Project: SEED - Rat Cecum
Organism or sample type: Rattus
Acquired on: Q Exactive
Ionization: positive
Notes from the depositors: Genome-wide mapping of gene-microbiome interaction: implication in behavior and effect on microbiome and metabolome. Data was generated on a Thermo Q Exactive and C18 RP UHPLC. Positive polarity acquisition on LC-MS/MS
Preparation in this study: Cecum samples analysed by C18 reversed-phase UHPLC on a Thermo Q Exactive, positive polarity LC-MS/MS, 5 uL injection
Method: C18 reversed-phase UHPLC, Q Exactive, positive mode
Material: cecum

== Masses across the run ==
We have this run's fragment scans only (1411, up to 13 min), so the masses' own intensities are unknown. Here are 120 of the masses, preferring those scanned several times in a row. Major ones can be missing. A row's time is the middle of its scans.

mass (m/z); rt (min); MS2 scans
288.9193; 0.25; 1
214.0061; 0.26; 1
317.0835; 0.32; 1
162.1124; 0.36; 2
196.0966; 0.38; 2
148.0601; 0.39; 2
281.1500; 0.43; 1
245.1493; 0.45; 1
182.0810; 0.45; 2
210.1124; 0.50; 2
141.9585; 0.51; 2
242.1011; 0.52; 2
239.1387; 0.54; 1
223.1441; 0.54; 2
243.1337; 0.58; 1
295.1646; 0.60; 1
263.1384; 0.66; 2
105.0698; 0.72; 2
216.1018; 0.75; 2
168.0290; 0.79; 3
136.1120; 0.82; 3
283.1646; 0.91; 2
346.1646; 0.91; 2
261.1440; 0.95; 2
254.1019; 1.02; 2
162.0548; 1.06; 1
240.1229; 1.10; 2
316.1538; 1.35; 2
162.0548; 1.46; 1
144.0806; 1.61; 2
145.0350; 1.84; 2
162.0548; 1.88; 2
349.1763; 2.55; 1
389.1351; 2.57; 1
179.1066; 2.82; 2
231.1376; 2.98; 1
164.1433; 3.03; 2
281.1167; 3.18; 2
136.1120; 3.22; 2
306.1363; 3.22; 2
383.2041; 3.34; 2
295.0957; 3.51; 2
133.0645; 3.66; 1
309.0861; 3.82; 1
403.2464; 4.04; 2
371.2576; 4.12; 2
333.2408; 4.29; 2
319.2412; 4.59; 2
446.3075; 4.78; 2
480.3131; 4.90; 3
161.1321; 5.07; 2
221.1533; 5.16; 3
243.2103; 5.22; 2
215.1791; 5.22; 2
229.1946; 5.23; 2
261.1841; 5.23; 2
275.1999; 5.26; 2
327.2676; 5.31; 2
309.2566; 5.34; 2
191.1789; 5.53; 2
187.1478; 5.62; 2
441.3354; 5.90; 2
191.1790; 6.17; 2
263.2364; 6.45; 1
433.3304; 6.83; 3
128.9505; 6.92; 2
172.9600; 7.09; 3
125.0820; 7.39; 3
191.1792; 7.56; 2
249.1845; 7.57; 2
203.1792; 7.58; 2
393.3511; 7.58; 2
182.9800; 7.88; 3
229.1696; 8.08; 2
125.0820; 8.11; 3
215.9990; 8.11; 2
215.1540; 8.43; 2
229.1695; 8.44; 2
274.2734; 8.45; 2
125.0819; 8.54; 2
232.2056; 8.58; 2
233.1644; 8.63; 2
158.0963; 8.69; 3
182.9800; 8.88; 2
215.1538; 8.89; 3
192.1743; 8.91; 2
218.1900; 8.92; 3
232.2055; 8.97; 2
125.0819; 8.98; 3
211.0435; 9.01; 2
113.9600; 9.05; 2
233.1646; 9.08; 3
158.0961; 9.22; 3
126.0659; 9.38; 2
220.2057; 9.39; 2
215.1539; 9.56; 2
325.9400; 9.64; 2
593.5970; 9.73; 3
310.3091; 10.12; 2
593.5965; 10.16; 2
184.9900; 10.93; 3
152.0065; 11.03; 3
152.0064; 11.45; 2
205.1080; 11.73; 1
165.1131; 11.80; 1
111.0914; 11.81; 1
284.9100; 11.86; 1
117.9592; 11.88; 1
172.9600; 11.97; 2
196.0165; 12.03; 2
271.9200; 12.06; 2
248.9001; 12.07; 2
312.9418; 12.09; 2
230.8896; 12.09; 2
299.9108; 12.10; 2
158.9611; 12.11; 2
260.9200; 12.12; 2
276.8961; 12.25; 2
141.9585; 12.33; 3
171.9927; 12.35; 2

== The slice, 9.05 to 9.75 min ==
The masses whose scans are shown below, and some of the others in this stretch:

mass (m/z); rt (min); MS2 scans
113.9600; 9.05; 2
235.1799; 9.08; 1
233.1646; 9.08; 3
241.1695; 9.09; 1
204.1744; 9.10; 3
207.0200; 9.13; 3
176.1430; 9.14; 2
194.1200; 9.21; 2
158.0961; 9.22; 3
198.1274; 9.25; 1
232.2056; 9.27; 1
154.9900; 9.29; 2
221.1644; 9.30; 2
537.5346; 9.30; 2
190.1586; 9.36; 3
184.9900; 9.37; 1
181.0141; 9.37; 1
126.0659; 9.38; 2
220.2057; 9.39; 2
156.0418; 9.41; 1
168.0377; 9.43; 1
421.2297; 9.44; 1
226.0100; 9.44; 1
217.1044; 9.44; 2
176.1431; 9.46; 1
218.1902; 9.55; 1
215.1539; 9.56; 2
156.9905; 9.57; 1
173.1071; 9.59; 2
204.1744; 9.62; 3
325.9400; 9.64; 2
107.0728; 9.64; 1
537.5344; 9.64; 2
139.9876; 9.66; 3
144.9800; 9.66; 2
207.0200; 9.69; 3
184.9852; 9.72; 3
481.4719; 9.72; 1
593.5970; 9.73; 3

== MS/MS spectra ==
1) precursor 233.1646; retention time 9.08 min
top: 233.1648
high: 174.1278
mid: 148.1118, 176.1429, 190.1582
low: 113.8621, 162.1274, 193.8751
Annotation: Likely formula C14H20N2O ([M+H]+, ion C14H21N2O+). Estimated probability 0.80.
Peaks:
  m/z 148.1118 C10H14N+ (C4H7NO lost)
  m/z 162.1274 C11H16N+ (C3H5NO lost)
  m/z 174.1278 C12H16N+ (C2H5NO lost)
  m/z 176.1429 C12H18N+ (C2H3NO lost)
  m/z 190.1582 C13H20N+ (HNCO lost)
  m/z 233.1648 precursor

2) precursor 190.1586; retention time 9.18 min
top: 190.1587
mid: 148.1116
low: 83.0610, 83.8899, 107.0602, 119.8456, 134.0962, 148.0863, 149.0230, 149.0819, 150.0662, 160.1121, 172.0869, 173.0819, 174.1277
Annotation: The ion is C13H20N+. Estimated probability 1.00.
Peaks:
  m/z 134.0962 C9H12N+ (C4H8 lost)
  m/z 148.1116 C10H14N+ (C3H6 lost)
  m/z 160.1121 C11H14N+ (C2H6 lost)
  m/z 174.1277 C12H16N+ (CH4 lost)
  m/z 190.1587 precursor
Chance of each structure for C13H19N [M+H]+:
  3,3-dimethyl-6-propan-2-yl-1,2-dihydroindole, CC(C)c1ccc2c(c1)NCC2(C)C (0.04)
  2-methyl-8-propan-2-yl-1,2,3,4-tetrahydroquinoline, CC1CCc2cccc(C(C)C)c2N1 (0.04)
  3,3-dimethyl-7-propan-2-yl-1,2-dihydroindole, CC(C)c1cccc2c1NCC2(C)C (0.04)
  other (0.88)

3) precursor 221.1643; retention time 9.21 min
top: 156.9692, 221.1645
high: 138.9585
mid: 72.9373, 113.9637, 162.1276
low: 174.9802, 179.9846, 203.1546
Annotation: Likely inorganic or metal-containing ion. Estimated probability 0.80.

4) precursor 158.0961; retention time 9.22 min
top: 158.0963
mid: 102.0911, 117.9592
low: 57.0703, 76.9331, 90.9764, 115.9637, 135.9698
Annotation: Likely inorganic or metal-containing ion. Estimated probability 0.80.

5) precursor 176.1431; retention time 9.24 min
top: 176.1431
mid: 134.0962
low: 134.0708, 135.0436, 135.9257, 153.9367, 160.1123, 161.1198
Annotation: The ion is C12H18N+. Estimated probability 1.00.
Peaks:
  m/z 134.0962 C9H12N+ (C3H6 lost)
  m/z 160.1123 C11H14N+ (CH4 lost)
  m/z 176.1431 precursor

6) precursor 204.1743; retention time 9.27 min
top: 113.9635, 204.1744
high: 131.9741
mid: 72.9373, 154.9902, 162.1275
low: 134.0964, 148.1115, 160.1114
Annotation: Tentative composition C14H22N+. This scan alone may not settle the call. Much of the strong signal is not assigned to this ion.

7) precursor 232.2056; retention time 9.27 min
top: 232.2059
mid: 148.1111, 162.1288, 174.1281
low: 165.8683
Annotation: Likely formula C16H25N ([M+H]+, ion C16H26N+). Estimated probability 0.71.
Peaks:
  m/z 148.1111 C10H14N+ (C6H12 lost)
  m/z 174.1281 C12H16N+ (C4H10 lost)
  m/z 232.2059 precursor
Chance of each structure for C16H25N [M+H]+:
  CCCCc1c(CC)c2n3c1CCC3CCC2 (in silico) (0.09)
  CC(C)C1=CC2(C#N)C(C)CCCC2(C)CC1 (0.07)
  Cc1cc2nc(c1)CCCCCCCCCC2 (0.05)
  other (0.79)

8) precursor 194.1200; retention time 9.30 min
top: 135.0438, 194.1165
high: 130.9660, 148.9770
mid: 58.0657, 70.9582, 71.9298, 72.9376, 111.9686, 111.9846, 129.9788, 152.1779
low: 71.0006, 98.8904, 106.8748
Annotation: Likely formula C11H15NO2 ([M+H]+, ion C11H16NO2+).

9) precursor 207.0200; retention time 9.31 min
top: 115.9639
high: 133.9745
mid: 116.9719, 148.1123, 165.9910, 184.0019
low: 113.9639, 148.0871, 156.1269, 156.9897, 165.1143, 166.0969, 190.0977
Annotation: Likely inorganic or metal-containing ion. This scan alone may not settle the call. Estimated probability 0.78.

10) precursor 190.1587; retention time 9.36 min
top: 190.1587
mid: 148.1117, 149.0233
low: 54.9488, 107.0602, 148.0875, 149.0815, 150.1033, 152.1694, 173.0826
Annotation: The ion is C13H20N+. This scan alone may not settle the call.

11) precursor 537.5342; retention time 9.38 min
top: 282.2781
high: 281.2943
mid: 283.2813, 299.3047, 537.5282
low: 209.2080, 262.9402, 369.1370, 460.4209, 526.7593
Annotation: [M+H]+ of C34H68N2O2; a weak lead is N-[2-(hexadecanoylamino)ethyl]hexadecanamide, CCCCCCCCCCCCCCCC(=O)NCCNC(=O)CCCCCCCCCCCCCCC or something close to it. Estimated probability 0.67. Likely class: Fatty Acyls.
Peaks:
  m/z 281.2943 C18H37N2+
  m/z 282.2781 C18H36NO+
  m/z 299.3047 C18H39N2O+

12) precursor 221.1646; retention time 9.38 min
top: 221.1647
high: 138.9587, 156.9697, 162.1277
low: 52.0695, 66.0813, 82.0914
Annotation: The ion is C13H21N2O+. This scan alone may not settle the call.

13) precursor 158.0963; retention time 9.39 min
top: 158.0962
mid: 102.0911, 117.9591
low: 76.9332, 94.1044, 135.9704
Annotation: Likely inorganic or metal-containing ion. This scan alone may not settle the call. Estimated probability 0.78.

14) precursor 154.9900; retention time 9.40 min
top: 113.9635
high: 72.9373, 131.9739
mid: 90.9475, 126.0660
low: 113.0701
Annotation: Likely inorganic or metal-containing ion. Estimated probability 0.80.

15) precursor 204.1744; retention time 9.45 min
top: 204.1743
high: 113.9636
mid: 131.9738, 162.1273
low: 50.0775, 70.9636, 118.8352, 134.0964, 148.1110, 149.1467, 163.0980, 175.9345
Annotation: Tentative composition C14H22N+. This scan alone may not settle the call.

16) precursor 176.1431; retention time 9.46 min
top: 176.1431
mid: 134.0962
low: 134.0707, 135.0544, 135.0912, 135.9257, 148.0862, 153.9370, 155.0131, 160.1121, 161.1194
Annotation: The ion is C12H18N+. Estimated probability 1.00.
Peaks:
  m/z 134.0962 C9H12N+ (C3H6 lost)
  m/z 160.1121 C11H14N+ (CH4 lost)
  m/z 176.1431 precursor

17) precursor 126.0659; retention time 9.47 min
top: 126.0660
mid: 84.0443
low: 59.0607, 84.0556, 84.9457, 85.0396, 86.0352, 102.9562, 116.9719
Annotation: Likely formula C5H7N3O ([M+H]+, ion C5H8N3O+). Estimated probability 0.97.
Peaks:
  m/z 59.0607 C2H7N2+ (C3HNO lost)
  m/z 84.0443 C4H6NO+ (CH2N2 lost)
  m/z 84.0556 C3H6N3+ (C2H2O lost)
  m/z 85.0396 C3H5N2O+ (C2H3N lost)
  m/z 126.0660 precursor
Chance of each structure for C5H7N3O [M+H]+:
  2-amino-4-hydroxy-6-methylpyrimidine, Cc1cc(O)nc(N)n1 (0.48)
  other (0.52)

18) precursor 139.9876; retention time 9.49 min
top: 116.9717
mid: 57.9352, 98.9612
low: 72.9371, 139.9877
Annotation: Likely inorganic or metal-containing ion. Estimated probability 0.80.

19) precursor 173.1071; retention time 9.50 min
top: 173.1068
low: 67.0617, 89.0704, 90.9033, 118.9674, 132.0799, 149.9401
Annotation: The ion is C11H13N2+. This scan alone may not settle the call.

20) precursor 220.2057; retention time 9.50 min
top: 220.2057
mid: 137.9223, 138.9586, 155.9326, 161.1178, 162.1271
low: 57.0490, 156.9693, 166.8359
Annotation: Tentative composition C15H26N+.

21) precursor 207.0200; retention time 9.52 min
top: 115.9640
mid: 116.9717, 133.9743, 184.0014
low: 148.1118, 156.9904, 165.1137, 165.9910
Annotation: Likely inorganic or metal-containing ion. This scan alone may not settle the call. Estimated probability 0.77.

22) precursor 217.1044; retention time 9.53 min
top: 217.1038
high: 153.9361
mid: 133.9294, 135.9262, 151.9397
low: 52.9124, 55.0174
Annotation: Likely inorganic or metal-containing ion. Estimated probability 0.80.

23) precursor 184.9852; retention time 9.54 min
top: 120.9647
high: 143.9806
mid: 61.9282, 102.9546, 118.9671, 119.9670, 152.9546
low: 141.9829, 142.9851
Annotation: Likely inorganic or metal-containing ion. Estimated probability 0.80.

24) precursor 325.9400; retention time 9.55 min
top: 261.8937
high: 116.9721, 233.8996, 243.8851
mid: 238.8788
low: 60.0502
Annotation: Likely inorganic or metal-containing ion. Estimated probability 0.80.

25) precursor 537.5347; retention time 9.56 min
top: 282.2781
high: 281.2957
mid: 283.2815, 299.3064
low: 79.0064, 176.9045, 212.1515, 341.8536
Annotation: [M+H]+ of C34H68N2O2; a weak lead is N-[2-(hexadecanoylamino)ethyl]hexadecanamide, CCCCCCCCCCCCCCCC(=O)NCCNC(=O)CCCCCCCCCCCCCCC or something close to it. Estimated probability 0.68. Likely class: Fatty Acyls.
Peaks:
  m/z 281.2957 C18H37N2+
  m/z 282.2781 C18H36NO+
  m/z 299.3064 C18H39N2O+

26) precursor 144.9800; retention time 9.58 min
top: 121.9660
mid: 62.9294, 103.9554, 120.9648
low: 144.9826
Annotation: Likely inorganic or metal-containing ion. This scan alone may not settle the call. Estimated probability 0.75.

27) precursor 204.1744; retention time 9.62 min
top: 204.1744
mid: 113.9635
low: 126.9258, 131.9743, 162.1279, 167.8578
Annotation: Tentative composition C14H22N+. This scan alone may not settle the call.

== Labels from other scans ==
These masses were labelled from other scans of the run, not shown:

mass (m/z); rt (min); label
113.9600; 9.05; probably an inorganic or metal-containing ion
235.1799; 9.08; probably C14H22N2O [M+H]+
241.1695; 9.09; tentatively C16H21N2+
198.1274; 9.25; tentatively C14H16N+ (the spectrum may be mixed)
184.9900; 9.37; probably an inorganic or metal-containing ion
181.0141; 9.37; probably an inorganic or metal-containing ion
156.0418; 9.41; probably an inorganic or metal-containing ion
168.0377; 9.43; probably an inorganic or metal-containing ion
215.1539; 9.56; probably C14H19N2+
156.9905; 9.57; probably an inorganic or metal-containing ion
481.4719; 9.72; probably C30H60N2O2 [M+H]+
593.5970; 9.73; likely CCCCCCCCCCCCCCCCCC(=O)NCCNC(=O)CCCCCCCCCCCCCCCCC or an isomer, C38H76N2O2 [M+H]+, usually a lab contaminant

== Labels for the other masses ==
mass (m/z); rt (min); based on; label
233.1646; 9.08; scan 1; probably C14H20N2O [M+H]+
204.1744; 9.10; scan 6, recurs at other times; tentatively C14H22N+ (the spectrum may be mixed) (perhaps background, or a peak's tail)
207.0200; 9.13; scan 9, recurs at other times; probably an inorganic or metal-containing ion (perhaps background, or a peak's tail)
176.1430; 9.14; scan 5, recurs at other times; C12H18N+ (perhaps background, or a peak's tail)
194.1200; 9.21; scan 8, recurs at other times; probably C11H15NO2 [M+H]+ (perhaps background, or a peak's tail)
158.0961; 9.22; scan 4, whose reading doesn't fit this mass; no label
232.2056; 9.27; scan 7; probably C16H25N [M+H]+
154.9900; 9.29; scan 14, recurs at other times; probably an inorganic or metal-containing ion (perhaps background, or a peak's tail)
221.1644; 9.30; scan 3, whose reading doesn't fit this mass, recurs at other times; no label (perhaps background, or a peak's tail)
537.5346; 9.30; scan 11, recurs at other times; tentatively N-[2-(hexadecanoylamino)ethyl]hexadecanamide or an isomer, C34H68N2O2 [M+H]+, usually a lab contaminant (perhaps background, or a peak's tail)
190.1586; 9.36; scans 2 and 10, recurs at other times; C13H20N+ (perhaps background, or a peak's tail)
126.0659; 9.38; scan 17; probably C5H7N3O [M+H]+
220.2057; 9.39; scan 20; tentatively C15H26N+
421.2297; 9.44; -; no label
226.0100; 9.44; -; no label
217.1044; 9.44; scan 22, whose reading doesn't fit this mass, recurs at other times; no label (perhaps background, or a peak's tail)
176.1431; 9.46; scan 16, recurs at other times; C12H18N+ (perhaps background, or a peak's tail)
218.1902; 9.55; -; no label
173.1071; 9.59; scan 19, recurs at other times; probably C11H13N2+ (perhaps background, or a peak's tail)
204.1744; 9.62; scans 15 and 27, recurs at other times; tentatively C14H22N+ (perhaps background, or a peak's tail)
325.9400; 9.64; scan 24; probably an inorganic or metal-containing ion
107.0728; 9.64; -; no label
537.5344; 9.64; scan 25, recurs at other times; tentatively N-[2-(hexadecanoylamino)ethyl]hexadecanamide or an isomer, C34H68N2O2 [M+H]+, usually a lab contaminant (perhaps background, or a peak's tail)
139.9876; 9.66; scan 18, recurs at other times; probably an inorganic or metal-containing ion (perhaps background, or a peak's tail)
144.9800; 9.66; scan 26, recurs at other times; probably an inorganic or metal-containing ion (perhaps background, or a peak's tail)
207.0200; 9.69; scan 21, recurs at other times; probably an inorganic or metal-containing ion (perhaps background, or a peak's tail)
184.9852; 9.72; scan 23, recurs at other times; probably an inorganic or metal-containing ion (perhaps background, or a peak's tail)